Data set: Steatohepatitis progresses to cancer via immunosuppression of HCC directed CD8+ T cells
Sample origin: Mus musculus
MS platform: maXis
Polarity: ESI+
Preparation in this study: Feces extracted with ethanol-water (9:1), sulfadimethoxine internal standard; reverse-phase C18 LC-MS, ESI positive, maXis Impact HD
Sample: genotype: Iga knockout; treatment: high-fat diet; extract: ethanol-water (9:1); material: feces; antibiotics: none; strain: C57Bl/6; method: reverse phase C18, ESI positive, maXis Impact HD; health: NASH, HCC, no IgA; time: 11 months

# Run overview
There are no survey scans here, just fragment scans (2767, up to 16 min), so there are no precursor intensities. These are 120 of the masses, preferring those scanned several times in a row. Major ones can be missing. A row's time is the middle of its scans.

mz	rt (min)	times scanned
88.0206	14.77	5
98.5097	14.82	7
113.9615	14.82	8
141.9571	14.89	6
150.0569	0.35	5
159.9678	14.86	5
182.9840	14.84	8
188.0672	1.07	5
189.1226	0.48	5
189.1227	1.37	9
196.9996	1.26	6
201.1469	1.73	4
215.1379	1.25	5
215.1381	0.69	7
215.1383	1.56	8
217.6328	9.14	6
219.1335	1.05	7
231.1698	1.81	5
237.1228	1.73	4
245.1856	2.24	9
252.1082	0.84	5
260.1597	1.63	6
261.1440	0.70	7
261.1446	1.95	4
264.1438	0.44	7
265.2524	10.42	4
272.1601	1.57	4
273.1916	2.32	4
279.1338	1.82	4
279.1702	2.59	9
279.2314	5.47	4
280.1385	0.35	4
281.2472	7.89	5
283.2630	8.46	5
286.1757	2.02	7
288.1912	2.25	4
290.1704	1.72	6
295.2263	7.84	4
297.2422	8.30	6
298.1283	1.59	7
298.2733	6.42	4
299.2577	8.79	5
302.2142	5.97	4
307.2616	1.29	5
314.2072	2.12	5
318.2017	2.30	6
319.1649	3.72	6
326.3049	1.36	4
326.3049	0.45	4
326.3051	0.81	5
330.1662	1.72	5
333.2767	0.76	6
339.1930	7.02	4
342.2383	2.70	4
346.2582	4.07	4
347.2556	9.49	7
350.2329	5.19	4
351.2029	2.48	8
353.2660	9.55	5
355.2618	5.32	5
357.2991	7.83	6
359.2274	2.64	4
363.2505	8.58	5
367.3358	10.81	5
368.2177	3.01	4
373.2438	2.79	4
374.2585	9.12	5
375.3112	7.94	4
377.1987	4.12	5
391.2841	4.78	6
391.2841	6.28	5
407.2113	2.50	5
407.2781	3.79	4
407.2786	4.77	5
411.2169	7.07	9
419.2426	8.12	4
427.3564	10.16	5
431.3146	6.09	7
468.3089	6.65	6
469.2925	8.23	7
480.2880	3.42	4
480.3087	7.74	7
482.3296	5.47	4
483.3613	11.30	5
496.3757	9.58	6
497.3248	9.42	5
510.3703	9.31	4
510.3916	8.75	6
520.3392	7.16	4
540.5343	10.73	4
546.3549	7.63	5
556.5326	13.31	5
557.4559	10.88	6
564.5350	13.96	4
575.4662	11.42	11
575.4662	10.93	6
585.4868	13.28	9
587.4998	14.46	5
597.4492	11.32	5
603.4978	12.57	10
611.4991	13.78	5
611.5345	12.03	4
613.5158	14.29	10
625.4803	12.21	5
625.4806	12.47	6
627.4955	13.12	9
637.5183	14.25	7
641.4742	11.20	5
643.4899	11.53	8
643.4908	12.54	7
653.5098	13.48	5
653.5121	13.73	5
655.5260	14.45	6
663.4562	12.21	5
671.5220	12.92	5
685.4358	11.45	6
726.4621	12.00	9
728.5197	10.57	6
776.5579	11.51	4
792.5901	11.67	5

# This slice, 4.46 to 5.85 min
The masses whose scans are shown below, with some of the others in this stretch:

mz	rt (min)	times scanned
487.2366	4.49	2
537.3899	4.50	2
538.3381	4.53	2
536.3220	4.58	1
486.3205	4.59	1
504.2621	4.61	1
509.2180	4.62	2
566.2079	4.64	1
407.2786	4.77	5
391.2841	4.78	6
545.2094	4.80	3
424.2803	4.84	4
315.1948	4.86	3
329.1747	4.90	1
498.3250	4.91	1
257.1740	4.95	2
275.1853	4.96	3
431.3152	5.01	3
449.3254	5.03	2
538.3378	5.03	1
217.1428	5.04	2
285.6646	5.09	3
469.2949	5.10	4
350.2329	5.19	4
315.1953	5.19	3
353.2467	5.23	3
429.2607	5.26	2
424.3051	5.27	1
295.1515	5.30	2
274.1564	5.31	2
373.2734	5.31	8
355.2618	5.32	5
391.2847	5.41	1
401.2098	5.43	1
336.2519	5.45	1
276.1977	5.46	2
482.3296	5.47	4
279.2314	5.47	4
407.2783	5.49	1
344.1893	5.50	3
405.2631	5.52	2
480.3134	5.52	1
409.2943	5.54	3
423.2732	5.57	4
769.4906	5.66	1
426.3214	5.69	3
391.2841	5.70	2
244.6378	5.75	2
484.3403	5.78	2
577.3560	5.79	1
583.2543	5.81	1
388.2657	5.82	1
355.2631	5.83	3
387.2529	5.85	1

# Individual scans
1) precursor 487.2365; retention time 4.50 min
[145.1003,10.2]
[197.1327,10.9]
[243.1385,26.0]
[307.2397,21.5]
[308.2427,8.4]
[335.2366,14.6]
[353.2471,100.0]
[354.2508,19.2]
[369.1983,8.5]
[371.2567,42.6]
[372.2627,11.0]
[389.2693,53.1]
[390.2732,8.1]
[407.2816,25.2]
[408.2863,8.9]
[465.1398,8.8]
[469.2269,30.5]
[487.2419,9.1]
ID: C24H39O8S+; most likely C24H38O8S as [M+H]+. No structure assigned. Confidence 0.79. Likely class: Steroids and steroid derivatives.

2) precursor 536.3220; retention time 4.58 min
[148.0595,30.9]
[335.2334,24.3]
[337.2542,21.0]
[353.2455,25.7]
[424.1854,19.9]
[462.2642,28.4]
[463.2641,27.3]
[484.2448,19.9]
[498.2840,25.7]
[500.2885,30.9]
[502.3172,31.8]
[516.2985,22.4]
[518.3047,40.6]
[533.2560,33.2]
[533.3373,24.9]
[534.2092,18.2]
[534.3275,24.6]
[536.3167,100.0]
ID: Ion formula probably C29H46NO8+.

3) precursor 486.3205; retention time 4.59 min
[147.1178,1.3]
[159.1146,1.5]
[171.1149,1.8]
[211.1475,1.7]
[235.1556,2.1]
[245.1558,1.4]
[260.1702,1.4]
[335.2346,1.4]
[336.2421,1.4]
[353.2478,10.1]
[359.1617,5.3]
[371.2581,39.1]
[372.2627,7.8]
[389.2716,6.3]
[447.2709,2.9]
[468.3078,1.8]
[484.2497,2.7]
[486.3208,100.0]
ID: Ion formula probably C29H44NO5+. This scan alone may not settle the call. Confidence 0.88.

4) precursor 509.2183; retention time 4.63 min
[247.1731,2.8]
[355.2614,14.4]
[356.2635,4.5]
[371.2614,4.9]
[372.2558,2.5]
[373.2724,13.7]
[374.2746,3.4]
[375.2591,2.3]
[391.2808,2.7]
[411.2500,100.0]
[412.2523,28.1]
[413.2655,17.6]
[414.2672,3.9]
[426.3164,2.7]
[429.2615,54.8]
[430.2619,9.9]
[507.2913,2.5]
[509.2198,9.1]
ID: C24H38NaO8S+; most likely C24H38O8S as [M+Na]+. No structure assigned. Confidence 0.93. Likely class: Steroids and steroid derivatives.

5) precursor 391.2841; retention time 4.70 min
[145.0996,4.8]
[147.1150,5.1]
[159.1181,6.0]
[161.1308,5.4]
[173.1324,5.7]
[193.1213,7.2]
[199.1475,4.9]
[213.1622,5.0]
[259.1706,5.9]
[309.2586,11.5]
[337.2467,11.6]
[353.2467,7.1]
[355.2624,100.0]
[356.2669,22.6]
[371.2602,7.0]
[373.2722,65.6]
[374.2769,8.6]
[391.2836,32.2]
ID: The ion is C24H39O4+. Confidence 1.00.

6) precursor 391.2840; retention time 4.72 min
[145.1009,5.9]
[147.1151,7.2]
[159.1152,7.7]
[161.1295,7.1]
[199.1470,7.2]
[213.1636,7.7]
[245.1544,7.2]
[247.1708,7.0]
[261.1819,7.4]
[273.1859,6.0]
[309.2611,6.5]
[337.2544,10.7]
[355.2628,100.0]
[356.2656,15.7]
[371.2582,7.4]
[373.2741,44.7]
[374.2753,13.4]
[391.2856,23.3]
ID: The ion is C24H39O4+. Confidence 1.00.

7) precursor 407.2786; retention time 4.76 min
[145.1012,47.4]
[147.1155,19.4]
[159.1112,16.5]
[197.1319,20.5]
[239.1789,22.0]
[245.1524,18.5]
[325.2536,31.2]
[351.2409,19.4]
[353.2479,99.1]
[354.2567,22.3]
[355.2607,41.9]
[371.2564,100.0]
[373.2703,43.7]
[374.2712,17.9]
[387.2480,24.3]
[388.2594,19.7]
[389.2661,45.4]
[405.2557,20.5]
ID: The ion is C24H39O5+. Confidence 1.00.

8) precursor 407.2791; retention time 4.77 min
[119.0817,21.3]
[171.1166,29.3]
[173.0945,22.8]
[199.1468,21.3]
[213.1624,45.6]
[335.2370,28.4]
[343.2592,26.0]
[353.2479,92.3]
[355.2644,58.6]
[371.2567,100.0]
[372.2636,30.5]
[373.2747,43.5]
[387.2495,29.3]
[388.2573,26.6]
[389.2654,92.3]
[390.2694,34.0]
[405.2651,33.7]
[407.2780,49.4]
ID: The ion is C24H39O5+. Confidence 1.00.

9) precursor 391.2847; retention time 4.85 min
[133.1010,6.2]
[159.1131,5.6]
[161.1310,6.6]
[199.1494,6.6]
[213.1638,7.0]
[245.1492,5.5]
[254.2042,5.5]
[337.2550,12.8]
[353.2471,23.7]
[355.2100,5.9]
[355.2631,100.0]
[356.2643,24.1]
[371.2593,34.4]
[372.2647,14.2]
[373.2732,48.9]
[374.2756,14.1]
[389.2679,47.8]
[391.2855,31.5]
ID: The ion is C24H39O4+. Confidence 1.00.

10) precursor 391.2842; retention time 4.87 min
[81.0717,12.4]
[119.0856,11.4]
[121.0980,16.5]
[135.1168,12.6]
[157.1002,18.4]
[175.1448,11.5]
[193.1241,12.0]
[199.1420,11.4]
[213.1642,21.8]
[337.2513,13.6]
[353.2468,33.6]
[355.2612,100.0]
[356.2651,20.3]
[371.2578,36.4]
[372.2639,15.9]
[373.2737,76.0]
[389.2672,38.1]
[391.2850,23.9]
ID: The ion is C24H39O4+. Confidence 1.00.

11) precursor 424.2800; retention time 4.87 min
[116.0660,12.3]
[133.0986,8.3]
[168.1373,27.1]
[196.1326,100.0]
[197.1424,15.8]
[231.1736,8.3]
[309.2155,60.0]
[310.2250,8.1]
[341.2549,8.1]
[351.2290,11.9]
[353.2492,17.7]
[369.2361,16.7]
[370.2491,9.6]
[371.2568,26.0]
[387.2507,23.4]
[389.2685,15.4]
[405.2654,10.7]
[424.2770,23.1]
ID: C22H38N3O5+; most likely C22H37N3O5 as [M+H]+. No structure assigned. Confidence 0.92.

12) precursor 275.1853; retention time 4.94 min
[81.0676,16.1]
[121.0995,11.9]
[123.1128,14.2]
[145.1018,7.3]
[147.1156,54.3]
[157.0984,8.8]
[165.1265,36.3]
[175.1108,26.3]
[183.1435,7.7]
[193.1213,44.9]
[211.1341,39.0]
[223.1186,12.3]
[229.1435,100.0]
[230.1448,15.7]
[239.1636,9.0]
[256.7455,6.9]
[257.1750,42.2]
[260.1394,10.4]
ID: C14H27O5+; most likely C14H26O5 as [M+H]+. No structure assigned. Confidence 0.96.
Possible structures for C14H26O5 [M+H]+ (probability):
- 12-ethoxy-3-hydroxy-12-oxododecanoic acid, CCOC(=O)CCCCCCCCC(O)CC(=O)O, p=0.21
- CCOC(=O)CC(O)CCCCCCCCC(=O)O (in silico), p=0.09
- none of these, p=0.70

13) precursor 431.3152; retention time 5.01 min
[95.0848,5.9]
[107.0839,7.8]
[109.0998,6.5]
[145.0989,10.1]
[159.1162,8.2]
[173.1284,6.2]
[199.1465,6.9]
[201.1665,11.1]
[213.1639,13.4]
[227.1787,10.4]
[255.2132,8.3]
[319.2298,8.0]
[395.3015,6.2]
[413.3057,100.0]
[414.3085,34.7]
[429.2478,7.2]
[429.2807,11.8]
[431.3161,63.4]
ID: The ion is C27H43O4+. Confidence 0.99.

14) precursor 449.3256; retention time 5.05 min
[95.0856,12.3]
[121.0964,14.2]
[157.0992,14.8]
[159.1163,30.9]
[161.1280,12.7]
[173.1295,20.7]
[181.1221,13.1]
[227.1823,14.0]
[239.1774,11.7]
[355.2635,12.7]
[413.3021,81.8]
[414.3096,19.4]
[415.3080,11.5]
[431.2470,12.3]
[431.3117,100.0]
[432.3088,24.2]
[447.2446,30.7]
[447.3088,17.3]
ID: The ion is C27H45O5+. Confidence 1.00.

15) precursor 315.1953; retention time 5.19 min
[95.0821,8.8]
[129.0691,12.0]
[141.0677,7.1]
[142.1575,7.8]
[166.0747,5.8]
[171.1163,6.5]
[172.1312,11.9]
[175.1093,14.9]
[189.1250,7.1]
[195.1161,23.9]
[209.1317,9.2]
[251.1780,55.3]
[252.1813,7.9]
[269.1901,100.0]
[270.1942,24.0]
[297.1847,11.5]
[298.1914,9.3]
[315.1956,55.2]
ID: The ion is C20H27O3+. Confidence 1.00.

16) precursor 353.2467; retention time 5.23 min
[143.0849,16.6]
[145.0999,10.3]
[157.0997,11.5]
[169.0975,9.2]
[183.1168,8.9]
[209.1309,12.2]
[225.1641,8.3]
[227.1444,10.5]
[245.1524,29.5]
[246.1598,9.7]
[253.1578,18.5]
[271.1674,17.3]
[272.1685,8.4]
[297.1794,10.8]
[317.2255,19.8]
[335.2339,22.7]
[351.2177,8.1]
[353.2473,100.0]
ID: The ion is C24H33O2+. Possibly formed in the source. Confidence 1.00.

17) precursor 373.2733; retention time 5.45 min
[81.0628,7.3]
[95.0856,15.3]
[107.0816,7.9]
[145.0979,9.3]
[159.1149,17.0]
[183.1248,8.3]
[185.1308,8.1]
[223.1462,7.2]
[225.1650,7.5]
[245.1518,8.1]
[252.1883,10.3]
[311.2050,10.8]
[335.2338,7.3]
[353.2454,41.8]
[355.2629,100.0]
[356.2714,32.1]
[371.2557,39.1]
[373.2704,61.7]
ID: The ion is C24H37O3+. Confidence 0.98.

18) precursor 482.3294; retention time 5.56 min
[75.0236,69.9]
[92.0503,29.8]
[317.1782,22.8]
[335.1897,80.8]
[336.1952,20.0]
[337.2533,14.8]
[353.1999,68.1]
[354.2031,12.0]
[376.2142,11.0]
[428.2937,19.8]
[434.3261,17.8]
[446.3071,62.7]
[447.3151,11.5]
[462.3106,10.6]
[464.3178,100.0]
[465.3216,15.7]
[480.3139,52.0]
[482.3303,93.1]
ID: C27H48NO4S+; most likely C27H47NO4S as [M+H]+. No structure assigned. Confidence 0.95.
Possible structures for C27H47NO4S [M+H]+ (probability):
- CSCCNC(=O)CCC(C)C1CCC2C3C(O)C(O)C4CC(O)CCC4(C)C3CCC12C, p=0.26
- CSCCNC(=O)CCC(C)C1CCC2C3C(O)CC4CC(O)CCC4(C)C3CC(O)C12C, p=0.11
- CSCCNC1CCC2(C)C(C1)CC(O)C1C2CC(O)C2(C)C(C(C)CCC(=O)O)CCC12, p=0.07
- none of these, p=0.56

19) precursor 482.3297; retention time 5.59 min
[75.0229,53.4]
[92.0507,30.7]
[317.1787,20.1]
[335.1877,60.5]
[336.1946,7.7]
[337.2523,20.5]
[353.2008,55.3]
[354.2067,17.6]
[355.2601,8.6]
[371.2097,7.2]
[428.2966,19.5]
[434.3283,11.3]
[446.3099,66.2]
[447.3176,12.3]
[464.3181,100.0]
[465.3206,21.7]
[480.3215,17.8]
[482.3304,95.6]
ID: C27H48NO4S+; most likely C27H47NO4S as [M+H]+. No structure assigned. Confidence 0.93. Likely class: Steroids and steroid derivatives.
Possible structures for C27H47NO4S [M+H]+ (probability):
- CSCCNC(=O)CCC(C)C1CCC2C3C(O)C(O)C4CC(O)CCC4(C)C3CCC12C, p=0.26
- CSCCNC(=O)CCC(C)C1CCC2C3C(O)CC4CC(O)CCC4(C)C3CC(O)C12C, p=0.11
- CSCCNC1CCC2(C)C(C1)CC(O)C1C2CC(O)C2(C)C(C(C)CCC(=O)O)CCC12, p=0.07
- none of these, p=0.56

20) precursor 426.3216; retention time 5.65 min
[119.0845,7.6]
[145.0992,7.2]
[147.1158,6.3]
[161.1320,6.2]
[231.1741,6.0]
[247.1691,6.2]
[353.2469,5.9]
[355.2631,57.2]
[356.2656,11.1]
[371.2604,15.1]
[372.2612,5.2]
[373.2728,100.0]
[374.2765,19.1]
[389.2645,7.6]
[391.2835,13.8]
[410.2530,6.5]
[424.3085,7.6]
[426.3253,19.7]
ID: Tentative: cholic acid (C24H40O5, [M+NH4]+), CC(CCC(=O)O)C1CCC2C3C(O)CC4CC(O)CCC4(C)C3CC(O)C12C, or a close isomer.

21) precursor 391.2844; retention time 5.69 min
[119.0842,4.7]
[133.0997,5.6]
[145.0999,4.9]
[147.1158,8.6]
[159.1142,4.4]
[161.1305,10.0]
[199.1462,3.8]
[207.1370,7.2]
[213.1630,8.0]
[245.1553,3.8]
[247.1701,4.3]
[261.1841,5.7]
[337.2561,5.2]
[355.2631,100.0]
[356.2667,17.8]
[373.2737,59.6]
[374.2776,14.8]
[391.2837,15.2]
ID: Elutes with scan 20, and the two masses fit one molecule, C24H40O5, as [M+NH4]+ there and [M+H-H2O]+ here. That would make the ion C24H39O4+.

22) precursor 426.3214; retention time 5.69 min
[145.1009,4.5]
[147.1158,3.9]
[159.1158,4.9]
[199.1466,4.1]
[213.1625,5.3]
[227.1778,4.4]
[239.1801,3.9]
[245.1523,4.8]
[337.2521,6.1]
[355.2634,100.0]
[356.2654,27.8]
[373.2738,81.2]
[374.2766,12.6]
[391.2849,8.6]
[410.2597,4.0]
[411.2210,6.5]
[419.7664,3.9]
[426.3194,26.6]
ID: [M+NH4]+ of cholic acid (C24H40O5); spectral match. CC(CCC(=O)O)C1CCC2C3C(O)CC4CC(O)CCC4(C)C3CC(O)C12C

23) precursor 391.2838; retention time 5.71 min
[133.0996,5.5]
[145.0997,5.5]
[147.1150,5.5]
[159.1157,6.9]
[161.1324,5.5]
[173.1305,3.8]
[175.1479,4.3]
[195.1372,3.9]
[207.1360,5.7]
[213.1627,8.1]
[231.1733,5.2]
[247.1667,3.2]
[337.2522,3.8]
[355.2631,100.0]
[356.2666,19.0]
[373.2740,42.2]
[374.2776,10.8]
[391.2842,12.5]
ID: Appears at about the same time as scan 22, and the two masses fit one molecule, C24H40O5, as [M+NH4]+ there and [M+H-H2O]+ here. The ion is then C24H39O4+.

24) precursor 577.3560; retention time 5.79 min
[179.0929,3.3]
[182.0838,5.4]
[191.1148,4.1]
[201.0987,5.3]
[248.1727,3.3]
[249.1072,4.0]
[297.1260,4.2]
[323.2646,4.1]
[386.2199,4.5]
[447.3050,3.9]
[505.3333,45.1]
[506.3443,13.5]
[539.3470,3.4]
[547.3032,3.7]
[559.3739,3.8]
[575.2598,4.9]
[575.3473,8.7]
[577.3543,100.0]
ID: C27H54NaO11+; most likely C27H54O11 as [M+Na]+. No structure assigned. This ion alone may not settle the call. Confidence 0.87.

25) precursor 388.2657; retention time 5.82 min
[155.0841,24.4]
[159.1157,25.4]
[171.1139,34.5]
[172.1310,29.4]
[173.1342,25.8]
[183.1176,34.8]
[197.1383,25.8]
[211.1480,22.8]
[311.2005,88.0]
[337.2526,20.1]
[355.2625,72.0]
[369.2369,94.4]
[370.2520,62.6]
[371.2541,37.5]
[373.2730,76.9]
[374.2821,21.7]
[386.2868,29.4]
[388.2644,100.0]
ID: Precursor loses H2O to 370.2520. Ion formula probably C27H34NO+. This scan alone may not settle the call. Much of the strong signal is not assigned to this ion.

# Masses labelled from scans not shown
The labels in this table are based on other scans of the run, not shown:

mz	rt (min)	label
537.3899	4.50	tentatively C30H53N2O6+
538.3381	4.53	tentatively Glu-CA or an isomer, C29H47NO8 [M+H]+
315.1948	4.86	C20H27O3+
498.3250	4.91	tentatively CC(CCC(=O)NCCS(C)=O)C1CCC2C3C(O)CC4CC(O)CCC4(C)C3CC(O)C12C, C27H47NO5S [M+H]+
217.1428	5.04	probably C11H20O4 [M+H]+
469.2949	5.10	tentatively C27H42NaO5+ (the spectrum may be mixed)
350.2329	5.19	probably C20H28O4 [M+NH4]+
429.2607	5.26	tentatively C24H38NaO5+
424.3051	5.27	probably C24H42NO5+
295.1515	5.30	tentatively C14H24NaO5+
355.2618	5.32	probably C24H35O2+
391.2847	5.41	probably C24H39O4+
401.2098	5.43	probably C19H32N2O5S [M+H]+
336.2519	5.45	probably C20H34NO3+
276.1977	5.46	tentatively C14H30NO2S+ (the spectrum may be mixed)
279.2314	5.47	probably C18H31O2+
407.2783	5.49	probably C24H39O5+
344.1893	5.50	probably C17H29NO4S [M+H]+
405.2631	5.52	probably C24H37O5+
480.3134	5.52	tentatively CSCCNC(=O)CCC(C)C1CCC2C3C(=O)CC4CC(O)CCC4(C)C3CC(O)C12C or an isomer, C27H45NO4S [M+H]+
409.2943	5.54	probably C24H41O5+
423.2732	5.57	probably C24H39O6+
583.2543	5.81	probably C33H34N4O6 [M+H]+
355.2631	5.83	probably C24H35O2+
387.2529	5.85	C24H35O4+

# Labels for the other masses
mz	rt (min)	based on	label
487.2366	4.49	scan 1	probably C24H38O8S [M+H]+
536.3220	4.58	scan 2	tentatively C29H46NO8+
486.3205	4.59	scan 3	tentatively C29H44NO5+
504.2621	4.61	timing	probably [M+NH4]+ of the molecule that gives 509.2180 (C24H38O8S)
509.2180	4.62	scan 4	probably C24H38O8S [M+Na]+
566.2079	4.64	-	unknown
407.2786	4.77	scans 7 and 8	C24H39O5+
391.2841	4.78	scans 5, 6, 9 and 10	C24H39O4+
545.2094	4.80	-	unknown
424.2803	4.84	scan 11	probably C22H37N3O5 [M+H]+
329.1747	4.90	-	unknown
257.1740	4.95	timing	probably [M+H-H2O]+ of the molecule that gives 275.1853 (C14H26O5)
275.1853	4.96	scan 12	probably C14H26O5 [M+H]+
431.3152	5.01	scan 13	C27H43O4+
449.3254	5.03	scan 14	C27H45O5+
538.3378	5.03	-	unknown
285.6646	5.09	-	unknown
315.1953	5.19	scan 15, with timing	probably [M+H-H2O]+ of the molecule that gives 350.2329 (C20H28O4)
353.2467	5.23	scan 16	C24H33O2+
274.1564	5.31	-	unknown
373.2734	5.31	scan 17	C24H37O3+
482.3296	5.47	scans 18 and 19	probably C27H47NO4S [M+H]+
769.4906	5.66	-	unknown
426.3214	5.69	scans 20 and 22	putatively cholic acid, C24H40O5 [M+NH4]+
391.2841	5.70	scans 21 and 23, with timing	probably [M+H-H2O]+ of the molecule that gives 426.3214 (putatively cholic acid)
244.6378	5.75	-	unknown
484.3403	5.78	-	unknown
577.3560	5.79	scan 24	probably C27H54O11 [M+Na]+
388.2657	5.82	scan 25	tentatively C27H34NO+ (the spectrum may be mixed)

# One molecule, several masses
- At 4.62 min, 2 masses probably come from one molecule, C24H38O8S: 509.2180 [M+Na]+ and 504.2621 [M+NH4]+.
- At 4.96 min, 2 masses probably come from one molecule, C14H26O5: 275.1853 [M+H]+ and 257.1740 [M+H-H2O]+.
- At 5.19 min, 2 masses probably come from one molecule, C20H28O4: 350.2329 [M+NH4]+ and 315.1953 [M+H-H2O]+.
- At 5.69 min, 2 masses probably come from one molecule, putatively cholic acid (C24H40O5): 426.3214 [M+NH4]+ and 391.2841 [M+H-H2O]+.